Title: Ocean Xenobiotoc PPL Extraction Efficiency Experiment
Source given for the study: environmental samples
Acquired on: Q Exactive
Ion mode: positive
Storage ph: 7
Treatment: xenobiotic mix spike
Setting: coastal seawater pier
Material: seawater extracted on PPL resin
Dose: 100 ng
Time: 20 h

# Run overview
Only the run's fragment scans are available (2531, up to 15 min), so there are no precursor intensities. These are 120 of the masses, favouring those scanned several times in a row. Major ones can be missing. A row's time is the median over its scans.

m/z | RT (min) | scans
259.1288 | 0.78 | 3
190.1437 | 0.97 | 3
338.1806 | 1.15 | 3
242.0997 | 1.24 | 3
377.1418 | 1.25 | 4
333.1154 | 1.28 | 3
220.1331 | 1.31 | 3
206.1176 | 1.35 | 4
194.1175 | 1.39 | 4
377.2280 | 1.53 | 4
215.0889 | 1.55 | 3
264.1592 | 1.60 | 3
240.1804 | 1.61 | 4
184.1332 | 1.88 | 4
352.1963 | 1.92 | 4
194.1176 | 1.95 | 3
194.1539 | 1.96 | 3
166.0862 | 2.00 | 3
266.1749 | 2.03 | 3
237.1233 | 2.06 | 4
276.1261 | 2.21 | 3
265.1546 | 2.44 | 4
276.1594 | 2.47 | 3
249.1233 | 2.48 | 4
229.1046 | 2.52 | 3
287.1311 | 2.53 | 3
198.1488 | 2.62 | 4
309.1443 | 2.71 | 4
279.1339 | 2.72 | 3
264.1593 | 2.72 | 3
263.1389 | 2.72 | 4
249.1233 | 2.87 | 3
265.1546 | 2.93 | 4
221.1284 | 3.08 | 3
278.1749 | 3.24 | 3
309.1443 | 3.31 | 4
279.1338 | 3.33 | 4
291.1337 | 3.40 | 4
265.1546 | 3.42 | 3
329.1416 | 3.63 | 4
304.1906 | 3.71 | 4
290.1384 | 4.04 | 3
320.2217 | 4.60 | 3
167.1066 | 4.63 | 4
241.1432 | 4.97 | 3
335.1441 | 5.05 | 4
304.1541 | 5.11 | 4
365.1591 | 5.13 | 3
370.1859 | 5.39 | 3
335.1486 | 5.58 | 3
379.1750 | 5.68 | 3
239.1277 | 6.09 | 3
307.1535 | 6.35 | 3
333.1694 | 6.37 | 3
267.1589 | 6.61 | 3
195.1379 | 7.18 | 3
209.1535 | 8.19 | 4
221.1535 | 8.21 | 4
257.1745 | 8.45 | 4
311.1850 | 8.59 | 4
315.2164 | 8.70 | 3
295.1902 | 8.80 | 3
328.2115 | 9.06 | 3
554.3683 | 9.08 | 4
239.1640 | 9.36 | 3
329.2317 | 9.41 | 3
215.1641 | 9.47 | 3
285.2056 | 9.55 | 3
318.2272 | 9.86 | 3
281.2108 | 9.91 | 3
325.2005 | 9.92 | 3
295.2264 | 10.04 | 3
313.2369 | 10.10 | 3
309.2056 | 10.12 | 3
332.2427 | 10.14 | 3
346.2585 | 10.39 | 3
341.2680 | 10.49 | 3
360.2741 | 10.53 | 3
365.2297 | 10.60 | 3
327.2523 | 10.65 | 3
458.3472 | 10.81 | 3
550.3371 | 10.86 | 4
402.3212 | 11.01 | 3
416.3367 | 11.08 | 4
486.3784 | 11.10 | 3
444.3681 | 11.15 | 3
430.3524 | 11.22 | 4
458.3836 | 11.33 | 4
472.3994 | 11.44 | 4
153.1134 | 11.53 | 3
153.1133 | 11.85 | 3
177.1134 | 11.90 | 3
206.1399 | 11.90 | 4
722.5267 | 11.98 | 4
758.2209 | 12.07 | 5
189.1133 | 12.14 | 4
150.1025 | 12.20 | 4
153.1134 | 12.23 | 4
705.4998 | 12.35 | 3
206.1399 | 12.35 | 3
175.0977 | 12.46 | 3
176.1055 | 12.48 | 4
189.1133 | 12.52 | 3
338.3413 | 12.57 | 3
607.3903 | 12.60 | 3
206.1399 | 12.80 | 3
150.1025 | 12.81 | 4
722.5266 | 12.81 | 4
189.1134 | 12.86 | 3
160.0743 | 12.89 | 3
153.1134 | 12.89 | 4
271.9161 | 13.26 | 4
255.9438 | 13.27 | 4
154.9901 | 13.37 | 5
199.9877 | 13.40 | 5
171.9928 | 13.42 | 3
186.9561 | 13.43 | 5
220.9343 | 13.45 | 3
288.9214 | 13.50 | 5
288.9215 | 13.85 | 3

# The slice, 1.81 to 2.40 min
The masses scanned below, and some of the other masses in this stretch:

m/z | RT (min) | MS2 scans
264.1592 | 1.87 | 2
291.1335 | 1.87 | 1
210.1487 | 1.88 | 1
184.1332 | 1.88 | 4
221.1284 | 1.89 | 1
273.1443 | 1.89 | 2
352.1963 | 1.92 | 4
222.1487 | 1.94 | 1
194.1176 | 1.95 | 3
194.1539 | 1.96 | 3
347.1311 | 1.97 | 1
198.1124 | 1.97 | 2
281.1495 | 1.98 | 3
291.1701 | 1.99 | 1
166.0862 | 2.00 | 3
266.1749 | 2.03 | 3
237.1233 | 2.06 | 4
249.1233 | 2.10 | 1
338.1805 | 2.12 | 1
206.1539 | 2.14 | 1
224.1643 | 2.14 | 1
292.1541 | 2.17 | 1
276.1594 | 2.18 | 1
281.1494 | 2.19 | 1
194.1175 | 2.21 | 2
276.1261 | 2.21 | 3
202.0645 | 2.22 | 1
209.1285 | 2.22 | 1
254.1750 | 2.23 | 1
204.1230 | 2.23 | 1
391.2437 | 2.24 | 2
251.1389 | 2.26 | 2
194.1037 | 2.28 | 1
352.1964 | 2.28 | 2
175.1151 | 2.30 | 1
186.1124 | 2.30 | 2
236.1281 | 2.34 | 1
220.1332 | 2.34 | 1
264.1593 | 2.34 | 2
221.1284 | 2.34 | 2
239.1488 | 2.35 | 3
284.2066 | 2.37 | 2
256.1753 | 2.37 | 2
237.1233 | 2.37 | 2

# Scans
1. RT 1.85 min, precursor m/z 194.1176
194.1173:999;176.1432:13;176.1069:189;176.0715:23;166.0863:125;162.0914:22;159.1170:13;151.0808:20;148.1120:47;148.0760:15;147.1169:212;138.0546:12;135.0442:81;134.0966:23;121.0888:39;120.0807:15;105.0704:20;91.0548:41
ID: The ion is C11H16NO2+.
Peaks:
194.1173 C11H16NO2+ precursor
176.1069 C11H14NO+ (loss of H2O)
166.0863 C9H12NO2+ (loss of C2H4)
162.0914 C10H12NO+ (loss of CH4O)
148.1120 C10H14N+ (loss of CH2O2)
148.0760 C9H10NO+ (loss of C2H6O)
138.0546 C7H8NO2+ (loss of C4H8)
135.0442 C8H7O2+ (loss of C3H9N)
134.0966 C9H12N+ (loss of C2H4O2)
120.0807 C8H10N+ (loss of C3H6O2)
105.0704 C8H9+ (loss of C3H7NO2)
91.0548 C7H7+

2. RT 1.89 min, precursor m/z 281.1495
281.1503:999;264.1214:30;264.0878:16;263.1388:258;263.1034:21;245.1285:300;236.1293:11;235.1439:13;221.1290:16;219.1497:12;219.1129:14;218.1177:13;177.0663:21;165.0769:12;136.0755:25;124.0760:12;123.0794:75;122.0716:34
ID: The ion is C14H21N2O4+.
Peaks:
281.1503 C14H21N2O4+ precursor
263.1388 C14H19N2O3+ (loss of H2O)
245.1285 C14H17N2O2+ (loss of 2 H2O)
235.1439 C13H19N2O2+ (loss of CH2O2)
221.1290 C12H17N2O2+ (loss of C2H4O2)
219.1497 C13H19N2O+ (loss of CH2O3)
219.1129 C12H15N2O2+ (loss of C2H6O2)
218.1177 C13H16NO2+ (loss of CH5NO2)
177.0663 C9H9N2O2+
136.0755 C8H10NO+

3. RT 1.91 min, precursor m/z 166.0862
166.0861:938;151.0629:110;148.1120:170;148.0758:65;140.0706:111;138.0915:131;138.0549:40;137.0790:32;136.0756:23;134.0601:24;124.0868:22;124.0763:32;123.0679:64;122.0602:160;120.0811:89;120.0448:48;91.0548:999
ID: The ion is C9H12NO2+.
Peaks:
166.0861 C9H12NO2+ precursor
151.0629 C8H9NO2+•
148.0758 C9H10NO+ (loss of H2O)
140.0706 C7H10NO2+ (loss of C2H2)
138.0915 C8H12NO+ (loss of CO)
138.0549 C7H8NO2+ (loss of C2H4)
122.0602 C7H8NO+ (loss of C2H4O)
120.0811 C8H10N+ (loss of CH2O2)
120.0448 C7H6NO+ (loss of C2H6O)
91.0548 C7H7+ (loss of C2H5NO2)

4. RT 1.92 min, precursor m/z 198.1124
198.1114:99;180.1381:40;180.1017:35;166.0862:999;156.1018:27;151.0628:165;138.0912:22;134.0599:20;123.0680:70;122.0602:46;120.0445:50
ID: Ion C10H16NO3+, likely [M+H]+ of C10H15NO3; structure open.
Peaks:
198.1114 C10H16NO3+ precursor
166.0862 C9H12NO2+ (loss of CH4O)
151.0628 C8H9NO2+•
122.0602 C7H8NO+ (loss of C3H8O2)
120.0445 C7H6NO+

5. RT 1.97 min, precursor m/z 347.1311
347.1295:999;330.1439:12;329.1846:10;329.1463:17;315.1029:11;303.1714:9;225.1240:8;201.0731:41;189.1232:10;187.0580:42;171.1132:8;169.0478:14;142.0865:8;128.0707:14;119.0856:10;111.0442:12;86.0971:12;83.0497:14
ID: Neutral losses: C6H10O4 to 201.0731. Small ions: 171.1132 C8H15N2O2+, 142.0865 C7H12NO2+, 128.0707 C6H10NO2+, 119.0856 C9H11+, 111.0442 C6H7O2+, 86.0971 C5H12N+, 83.0497 C5H7O+. Possible markers: 86.0971 (leucine or isoleucine immonium).

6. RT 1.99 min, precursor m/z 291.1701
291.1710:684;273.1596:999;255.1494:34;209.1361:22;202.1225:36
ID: Tentatively Procaterol, CCC(NC(C)C)C(O)c1ccc(O)c2nc(O)ccc12 or a related isomer (C16H22N2O3, [M+H]+).
Possible structures for C16H22N2O3 [M+H]+ (probability):
Procaterol, CCC(NC(C)C)C(O)c1ccc(O)c2nc(O)ccc12, p=0.39
CC1CC23NC4CCN2C(=O)CCC32C(CC(=O)C42)C1O (in silico), p=0.03
something else, p=0.58
Peaks:
291.1710 C16H23N2O3+ precursor
273.1596 C16H21N2O2+ (loss of H2O)

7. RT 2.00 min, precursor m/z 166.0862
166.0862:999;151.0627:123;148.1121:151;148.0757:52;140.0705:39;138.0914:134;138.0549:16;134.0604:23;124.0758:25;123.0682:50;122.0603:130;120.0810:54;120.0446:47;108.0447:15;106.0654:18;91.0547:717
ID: The ion is C9H12NO2+.
Peaks:
166.0862 C9H12NO2+ precursor
151.0627 C8H9NO2+•
148.0757 C9H10NO+ (loss of H2O)
140.0705 C7H10NO2+ (loss of C2H2)
138.0914 C8H12NO+ (loss of CO)
122.0603 C7H8NO+ (loss of C2H4O)
120.0810 C8H10N+ (loss of CH2O2)
120.0446 C7H6NO+ (loss of C2H6O)
91.0547 C7H7+ (loss of C2H5NO2)

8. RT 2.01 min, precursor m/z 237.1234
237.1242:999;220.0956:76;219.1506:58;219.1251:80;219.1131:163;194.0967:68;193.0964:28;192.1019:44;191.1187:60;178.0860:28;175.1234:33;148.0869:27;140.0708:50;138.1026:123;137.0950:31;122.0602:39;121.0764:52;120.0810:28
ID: The ion is C12H17N2O3+.
Peaks:
237.1242 C12H17N2O3+ precursor
219.1131 C12H15N2O2+ (loss of H2O)
192.1019 C11H14NO2+ (loss of CH3NO)
191.1187 C11H15N2O+ (loss of CH2O2)
178.0860 C10H12NO2+ (loss of C2H5NO)
175.1234 C11H15N2+ (loss of CH2O3)
140.0708 C7H10NO2+ (loss of C5H7NO)
122.0602 C7H8NO+
121.0764 C7H9N2+
120.0810 C8H10N+

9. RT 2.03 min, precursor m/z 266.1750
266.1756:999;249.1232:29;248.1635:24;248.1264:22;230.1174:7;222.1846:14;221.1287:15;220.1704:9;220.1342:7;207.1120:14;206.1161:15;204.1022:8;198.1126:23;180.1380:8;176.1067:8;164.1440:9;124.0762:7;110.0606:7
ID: Best ion formula, uncertain: C15H24NO3+.
Peaks:
266.1756 C15H24NO3+ precursor
220.1704 C14H22NO+ (loss of CH2O2)
220.1342 C13H18NO2+ (loss of C2H6O)
204.1022 C12H14NO2+
198.1126 C10H16NO3+ (loss of C5H8)
180.1380 C11H18NO+ (loss of C4H6O2)
176.1067 C11H14NO+ (loss of C4H10O2)
164.1440 C11H18N+
124.0762 C7H10NO+
110.0606 C6H8NO+

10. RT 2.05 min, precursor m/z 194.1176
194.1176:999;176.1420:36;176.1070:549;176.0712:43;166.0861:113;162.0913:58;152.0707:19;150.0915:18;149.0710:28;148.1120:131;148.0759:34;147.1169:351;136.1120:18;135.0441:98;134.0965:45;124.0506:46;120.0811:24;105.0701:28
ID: The ion is C11H16NO2+.
Peaks:
194.1176 C11H16NO2+ precursor
176.1070 C11H14NO+ (loss of H2O)
166.0861 C9H12NO2+ (loss of C2H4)
162.0913 C10H12NO+ (loss of CH4O)
148.1120 C10H14N+ (loss of CH2O2)
148.0759 C9H10NO+ (loss of C2H6O)
135.0441 C8H7O2+ (loss of C3H9N)
134.0965 C9H12N+ (loss of C2H4O2)
120.0811 C8H10N+ (loss of C3H6O2)
105.0701 C8H9+ (loss of C3H7NO2)

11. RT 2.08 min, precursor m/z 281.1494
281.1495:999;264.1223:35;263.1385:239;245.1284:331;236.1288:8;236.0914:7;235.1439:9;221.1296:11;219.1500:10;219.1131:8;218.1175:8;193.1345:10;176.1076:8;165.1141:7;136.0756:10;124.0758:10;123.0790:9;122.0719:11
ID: The ion is C14H21N2O4+.
Possible structures for C14H20N2O4 [M+H]+ (probability):
NCCCC(NC(Cc1ccccc1)C(=O)O)C(=O)O, p=0.16
2,5-bis(propylamino)terephthalic acid, CCCNc1cc(C(=O)O)c(NCCC)cc1C(=O)O, p=0.09
something else, p=0.75
Peaks:
281.1495 C14H21N2O4+ precursor
245.1284 C14H17N2O2+ (loss of 2 H2O)

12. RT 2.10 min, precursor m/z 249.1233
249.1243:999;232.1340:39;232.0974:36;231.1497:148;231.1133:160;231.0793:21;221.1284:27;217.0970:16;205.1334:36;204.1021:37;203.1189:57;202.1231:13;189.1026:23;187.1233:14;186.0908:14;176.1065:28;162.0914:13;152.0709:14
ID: The ion is C13H17N2O3+.
Peaks:
249.1243 C13H17N2O3+ precursor
232.0974 C13H14NO3+ (loss of NH3)
231.1133 C13H15N2O2+ (loss of H2O)
221.1284 C12H17N2O2+ (loss of CO)
217.0970 C12H13N2O2+ (loss of CH4O)
205.1334 C12H17N2O+ (loss of CO2)
204.1021 C12H14NO2+ (loss of CH3NO)
203.1189 C12H15N2O+ (loss of CH2O2)
189.1026 C11H13N2O+ (loss of C2H4O2)
187.1233 C12H15N2+ (loss of CH2O3)
176.1065 C11H14NO+ (loss of C2H3NO2)
162.0914 C10H12NO+ (loss of C3H5NO2)
152.0709 C8H10NO2+ (loss of C5H7NO)

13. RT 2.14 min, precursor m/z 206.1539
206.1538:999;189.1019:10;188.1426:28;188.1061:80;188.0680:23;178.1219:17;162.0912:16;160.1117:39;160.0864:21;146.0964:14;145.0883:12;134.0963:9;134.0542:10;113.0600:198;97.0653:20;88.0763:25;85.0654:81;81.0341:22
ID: Best ion formula, uncertain: C13H20NO+.

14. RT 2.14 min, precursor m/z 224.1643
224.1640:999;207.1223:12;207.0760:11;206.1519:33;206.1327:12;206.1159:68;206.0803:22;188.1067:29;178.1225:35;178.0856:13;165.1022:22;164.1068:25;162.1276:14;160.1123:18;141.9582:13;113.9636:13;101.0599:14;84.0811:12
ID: Best ion formula, uncertain: C13H22NO2+.

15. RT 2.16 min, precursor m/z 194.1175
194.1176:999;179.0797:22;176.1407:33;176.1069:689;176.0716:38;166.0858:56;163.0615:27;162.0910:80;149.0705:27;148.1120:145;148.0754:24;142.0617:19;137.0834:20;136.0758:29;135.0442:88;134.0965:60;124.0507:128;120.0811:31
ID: Ion C11H16NO2+, likely [M+H]+ of C11H15NO2; structure open.
Peaks:
194.1176 C11H16NO2+ precursor
176.1069 C11H14NO+ (loss of H2O)
166.0858 C9H12NO2+ (loss of C2H4)
162.0910 C10H12NO+ (loss of CH4O)
148.1120 C10H14N+ (loss of CH2O2)
136.0758 C8H10NO+ (loss of C3H6O)
135.0442 C8H7O2+ (loss of C3H9N)
134.0965 C9H12N+ (loss of C2H4O2)
120.0811 C8H10N+ (loss of C3H6O2)

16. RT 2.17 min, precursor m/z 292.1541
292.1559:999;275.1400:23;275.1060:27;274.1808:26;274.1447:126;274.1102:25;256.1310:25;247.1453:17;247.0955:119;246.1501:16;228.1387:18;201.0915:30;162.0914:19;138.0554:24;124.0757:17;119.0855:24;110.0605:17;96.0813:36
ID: The ion is C16H22NO4+.
Peaks:
292.1559 C16H22NO4+ precursor
274.1447 C16H20NO3+ (loss of H2O)
246.1501 C15H20NO2+ (loss of CH2O2)
228.1387 C15H18NO+ (loss of CH2O2 + H2O)
201.0915 C13H13O2+ (loss of C3H9NO2)
162.0914 C10H12NO+
138.0554 C7H8NO2+
124.0757 C7H10NO+
119.0855 C9H11+
110.0605 C6H8NO+
96.0813 C6H10N+

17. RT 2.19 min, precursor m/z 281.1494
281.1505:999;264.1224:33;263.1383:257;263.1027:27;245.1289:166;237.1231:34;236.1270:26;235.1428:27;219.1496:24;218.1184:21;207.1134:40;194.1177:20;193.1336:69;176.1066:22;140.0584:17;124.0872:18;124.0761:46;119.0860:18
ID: The ion is C14H21N2O4+.

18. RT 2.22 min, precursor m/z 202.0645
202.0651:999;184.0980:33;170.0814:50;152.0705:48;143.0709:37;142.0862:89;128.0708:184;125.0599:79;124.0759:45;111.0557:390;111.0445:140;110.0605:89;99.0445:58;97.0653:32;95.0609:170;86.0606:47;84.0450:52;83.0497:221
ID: Best ion formula, uncertain: C7H12N3O2S+.
Peaks:
202.0651 C7H12N3O2S+ precursor
142.0862 C7H12NO2+ (loss of N2S)
128.0708 C6H10NO2+ (loss of CH2N2S)
124.0759 C7H10NO+ (loss of H2N2OS)
111.0557 C5H7N2O+ (loss of C2H5NOS)
111.0445 C6H7O2+ (loss of CH5N3S)
110.0605 C6H8NO+ (loss of CH4N2OS)
99.0445 C5H7O2+
95.0609 C5H7N2+
86.0606 C4H8NO+
84.0450 C4H6NO+
83.0497 C5H7O+

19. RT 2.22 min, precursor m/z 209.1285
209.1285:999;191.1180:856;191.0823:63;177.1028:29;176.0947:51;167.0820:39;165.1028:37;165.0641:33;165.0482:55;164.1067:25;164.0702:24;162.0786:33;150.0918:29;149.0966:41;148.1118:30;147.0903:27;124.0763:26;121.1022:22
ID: The ion is C11H17N2O2+.
Peaks:
209.1285 C11H17N2O2+ precursor
191.1180 C11H15N2O+ (loss of H2O)
167.0820 C8H11N2O2+ (loss of C3H6)
165.1028 C9H13N2O+ (loss of C2H4O)
149.0966 C10H13O+ (loss of CH4N2O)

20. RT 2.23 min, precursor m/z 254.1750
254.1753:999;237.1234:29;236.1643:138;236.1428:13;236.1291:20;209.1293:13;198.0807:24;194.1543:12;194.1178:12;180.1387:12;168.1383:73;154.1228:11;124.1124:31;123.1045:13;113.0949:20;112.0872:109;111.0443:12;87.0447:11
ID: Best ion formula, uncertain: C14H24NO3+.
Peaks:
254.1753 C14H24NO3+ precursor
236.1643 C14H22NO2+ (loss of H2O)
194.1543 C12H20NO+ (loss of C2H4O2)
194.1178 C11H16NO2+ (loss of C3H8O)
180.1387 C11H18NO+ (loss of C3H6O2)
168.1383 C10H18NO+ (loss of C4H6O2)
154.1228 C9H16NO+
124.1124 C8H14N+
111.0443 C6H7O2+
87.0447 C4H7O2+

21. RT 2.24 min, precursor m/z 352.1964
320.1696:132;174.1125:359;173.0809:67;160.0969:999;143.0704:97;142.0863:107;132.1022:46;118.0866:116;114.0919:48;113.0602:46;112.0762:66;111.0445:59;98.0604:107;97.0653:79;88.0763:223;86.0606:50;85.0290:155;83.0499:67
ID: Ion C15H30NO8+, likely [M+H]+ of C15H29NO8; structure open. Likely class: Organooxygen compounds.
Peaks:
174.1125 C8H16NO3+
173.0809 C8H13O4+
160.0969 C7H14NO3+
143.0704 C7H11O3+
142.0863 C7H12NO2+
132.1022 C6H14NO2+
118.0866 C5H12NO2+
114.0919 C6H12NO+
113.0602 C6H9O2+
112.0762 C6H10NO+
111.0445 C6H7O2+
98.0604 C5H8NO+
97.0653 C6H9O+
88.0763 C4H10NO+
86.0606 C4H8NO+
85.0290 C4H5O2+
83.0499 C5H7O+

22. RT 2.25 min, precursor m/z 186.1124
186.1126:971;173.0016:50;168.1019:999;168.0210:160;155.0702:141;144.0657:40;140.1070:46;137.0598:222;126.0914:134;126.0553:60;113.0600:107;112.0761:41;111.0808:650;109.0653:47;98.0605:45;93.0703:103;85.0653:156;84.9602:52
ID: The ion is C9H16NO3+.
Peaks:
186.1126 C9H16NO3+ precursor
168.1019 C9H14NO2+ (loss of H2O)
155.0702 C8H11O3+ (loss of CH5N)
144.0657 C6H10NO3+ (loss of C3H6)
140.1070 C8H14NO+ (loss of CH2O2)
137.0598 C8H9O2+
126.0914 C7H12NO+ (loss of C2H4O2)
126.0553 C6H8NO2+ (loss of C3H8O)
113.0600 C6H9O2+ (loss of C3H7NO)
112.0761 C6H10NO+ (loss of C3H6O2)
111.0808 C7H11O+ (loss of C2H5NO2)
109.0653 C7H9O+ (loss of C2H7NO2)
98.0605 C5H8NO+ (loss of C4H8O2)
93.0703 C7H9+ (loss of C2H7NO3)
85.0653 C5H9O+

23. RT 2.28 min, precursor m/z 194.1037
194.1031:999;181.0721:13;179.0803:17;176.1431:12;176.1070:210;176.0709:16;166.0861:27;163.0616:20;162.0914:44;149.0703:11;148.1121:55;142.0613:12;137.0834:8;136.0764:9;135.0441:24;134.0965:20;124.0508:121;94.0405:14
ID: Ion C8H12N5O+, likely [M+H]+ of C8H11N5O; structure open.

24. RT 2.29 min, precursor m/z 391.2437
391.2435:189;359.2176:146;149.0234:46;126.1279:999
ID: Ion C18H35N2O7+, likely [M+H]+ of C18H34N2O7; structure open. Likely class: Carboxylic acids and derivatives.
Possible structures for C18H34N2O7 [M+H]+ (probability):
CCCC1CC(C(=O)NC(C(C)O)C2OC(OC)C(O)C(O)C2O)N(C)C1 (in silico), p=0.20
something else, p=0.80
Peaks:
391.2435 C18H35N2O7+ precursor
359.2176 C17H31N2O6+ (loss of CH4O)
149.0234 C8H5O3+
126.1279 C8H16N+

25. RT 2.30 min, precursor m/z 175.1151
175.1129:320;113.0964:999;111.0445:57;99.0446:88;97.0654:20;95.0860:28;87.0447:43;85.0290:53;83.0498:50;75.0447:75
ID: The ion is C9H19OS+.
Peaks:
113.0964 C7H13O+ (loss of C2H6S)
83.0498 C5H7O+

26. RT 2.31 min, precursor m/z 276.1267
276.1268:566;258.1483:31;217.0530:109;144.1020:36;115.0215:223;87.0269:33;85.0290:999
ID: Best ion formula, uncertain: C12H22NO4S+.
Peaks:
276.1268 C12H22NO4S+ precursor
217.0530 C9H13O4S+ (loss of C3H9N)
115.0215 C5H7OS+
85.0290 C4H5O2+

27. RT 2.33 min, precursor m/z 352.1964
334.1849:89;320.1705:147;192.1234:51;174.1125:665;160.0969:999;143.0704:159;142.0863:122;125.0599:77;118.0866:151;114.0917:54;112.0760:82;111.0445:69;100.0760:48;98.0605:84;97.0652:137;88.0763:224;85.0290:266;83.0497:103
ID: The ion is C15H30NO8+. Likely class: Organooxygen compounds.
Peaks:
320.1705 C14H26NO7+ (loss of CH4O)
192.1234 C8H18NO4+
174.1125 C8H16NO3+
160.0969 C7H14NO3+
143.0704 C7H11O3+
142.0863 C7H12NO2+
125.0599 C7H9O2+
118.0866 C5H12NO2+
114.0917 C6H12NO+
112.0760 C6H10NO+
111.0445 C6H7O2+
100.0760 C5H10NO+
98.0605 C5H8NO+
97.0652 C6H9O+
88.0763 C4H10NO+
85.0290 C4H5O2+
83.0497 C5H7O+

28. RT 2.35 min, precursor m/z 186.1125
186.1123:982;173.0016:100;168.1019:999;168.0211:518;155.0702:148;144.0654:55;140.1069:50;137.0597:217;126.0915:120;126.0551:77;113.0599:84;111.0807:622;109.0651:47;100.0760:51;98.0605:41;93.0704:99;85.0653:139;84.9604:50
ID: The ion is C9H16NO3+.
Peaks:
186.1123 C9H16NO3+ precursor
168.1019 C9H14NO2+ (loss of H2O)
155.0702 C8H11O3+ (loss of CH5N)
144.0654 C6H10NO3+ (loss of C3H6)
140.1069 C8H14NO+ (loss of CH2O2)
137.0597 C8H9O2+
126.0915 C7H12NO+ (loss of C2H4O2)
126.0551 C6H8NO2+ (loss of C3H8O)
113.0599 C6H9O2+ (loss of C3H7NO)
111.0807 C7H11O+ (loss of C2H5NO2)
109.0651 C7H9O+ (loss of C2H7NO2)
100.0760 C5H10NO+ (loss of C4H6O2)
98.0605 C5H8NO+ (loss of C4H8O2)
93.0704 C7H9+ (loss of C2H7NO3)
85.0653 C5H9O+

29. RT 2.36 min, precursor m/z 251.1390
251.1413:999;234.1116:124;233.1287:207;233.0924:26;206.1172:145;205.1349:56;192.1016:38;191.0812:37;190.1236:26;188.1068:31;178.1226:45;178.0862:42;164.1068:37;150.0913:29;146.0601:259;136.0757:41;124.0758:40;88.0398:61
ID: Neutral losses: H2O to 233.1287, CH3NO to 206.1172, CH2O2 to 205.1349. Small ions: 150.0913 C9H12NO+, 146.0601 C9H8NO+, 136.0757 C8H10NO+, 124.0758 C7H10NO+, 88.0398 C3H6NO2+. Possible markers: 136.0757 (tyrosine immonium).

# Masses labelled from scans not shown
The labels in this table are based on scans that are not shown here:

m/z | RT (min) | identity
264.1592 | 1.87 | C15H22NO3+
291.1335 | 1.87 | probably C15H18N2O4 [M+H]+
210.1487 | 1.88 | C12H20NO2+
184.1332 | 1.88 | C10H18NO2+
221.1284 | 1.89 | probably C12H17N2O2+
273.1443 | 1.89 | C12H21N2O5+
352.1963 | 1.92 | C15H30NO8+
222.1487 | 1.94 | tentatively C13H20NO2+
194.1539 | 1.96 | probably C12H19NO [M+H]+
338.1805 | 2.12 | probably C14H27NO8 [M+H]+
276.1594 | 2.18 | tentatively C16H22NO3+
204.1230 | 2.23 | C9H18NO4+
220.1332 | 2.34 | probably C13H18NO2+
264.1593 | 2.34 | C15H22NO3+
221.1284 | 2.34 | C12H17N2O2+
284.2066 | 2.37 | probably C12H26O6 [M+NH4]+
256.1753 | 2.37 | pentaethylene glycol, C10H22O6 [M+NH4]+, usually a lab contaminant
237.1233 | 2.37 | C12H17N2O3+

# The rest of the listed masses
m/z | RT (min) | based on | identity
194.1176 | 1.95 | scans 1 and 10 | C11H16NO2+
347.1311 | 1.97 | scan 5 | unknown
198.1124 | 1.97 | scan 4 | probably C10H15NO3 [M+H]+
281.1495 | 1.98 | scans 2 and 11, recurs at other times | C14H21N2O4+ (perhaps background, or a peak's tail)
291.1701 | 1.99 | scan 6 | tentatively Procaterol or an isomer, C16H22N2O3 [M+H]+
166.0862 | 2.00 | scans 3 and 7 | C9H12NO2+
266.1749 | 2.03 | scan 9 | tentatively C15H24NO3+
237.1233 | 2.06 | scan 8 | C12H17N2O3+
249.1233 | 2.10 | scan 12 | C13H17N2O3+
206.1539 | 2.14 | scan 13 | tentatively C13H20NO+
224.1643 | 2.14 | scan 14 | tentatively C13H22NO2+
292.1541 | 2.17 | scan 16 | C16H22NO4+
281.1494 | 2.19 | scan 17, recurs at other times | probably C14H21N2O4+ (perhaps background, or a peak's tail)
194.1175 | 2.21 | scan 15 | probably C11H15NO2 [M+H]+
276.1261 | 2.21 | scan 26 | tentatively C12H22NO4S+
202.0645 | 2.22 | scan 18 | tentatively C7H12N3O2S+
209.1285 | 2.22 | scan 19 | C11H17N2O2+
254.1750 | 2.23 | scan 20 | tentatively C14H24NO3+
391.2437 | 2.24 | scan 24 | probably C18H34N2O7 [M+H]+
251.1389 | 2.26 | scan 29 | unknown
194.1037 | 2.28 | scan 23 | probably C8H11N5O [M+H]+
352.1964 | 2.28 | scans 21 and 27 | probably C15H29NO8 [M+H]+
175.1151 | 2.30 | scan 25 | C9H19OS+
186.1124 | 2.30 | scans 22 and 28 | C9H16NO3+
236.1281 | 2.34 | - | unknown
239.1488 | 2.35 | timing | probably [M+H]+ of the molecule that gives 256.1753 (pentaethylene glycol), usually a lab contaminant

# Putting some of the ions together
- At 2.37 min, 2 masses probably come from one molecule, pentaethylene glycol (C10H22O6), usually a lab contaminant: 256.1753 [M+NH4]+ and 239.1488 [M+H]+.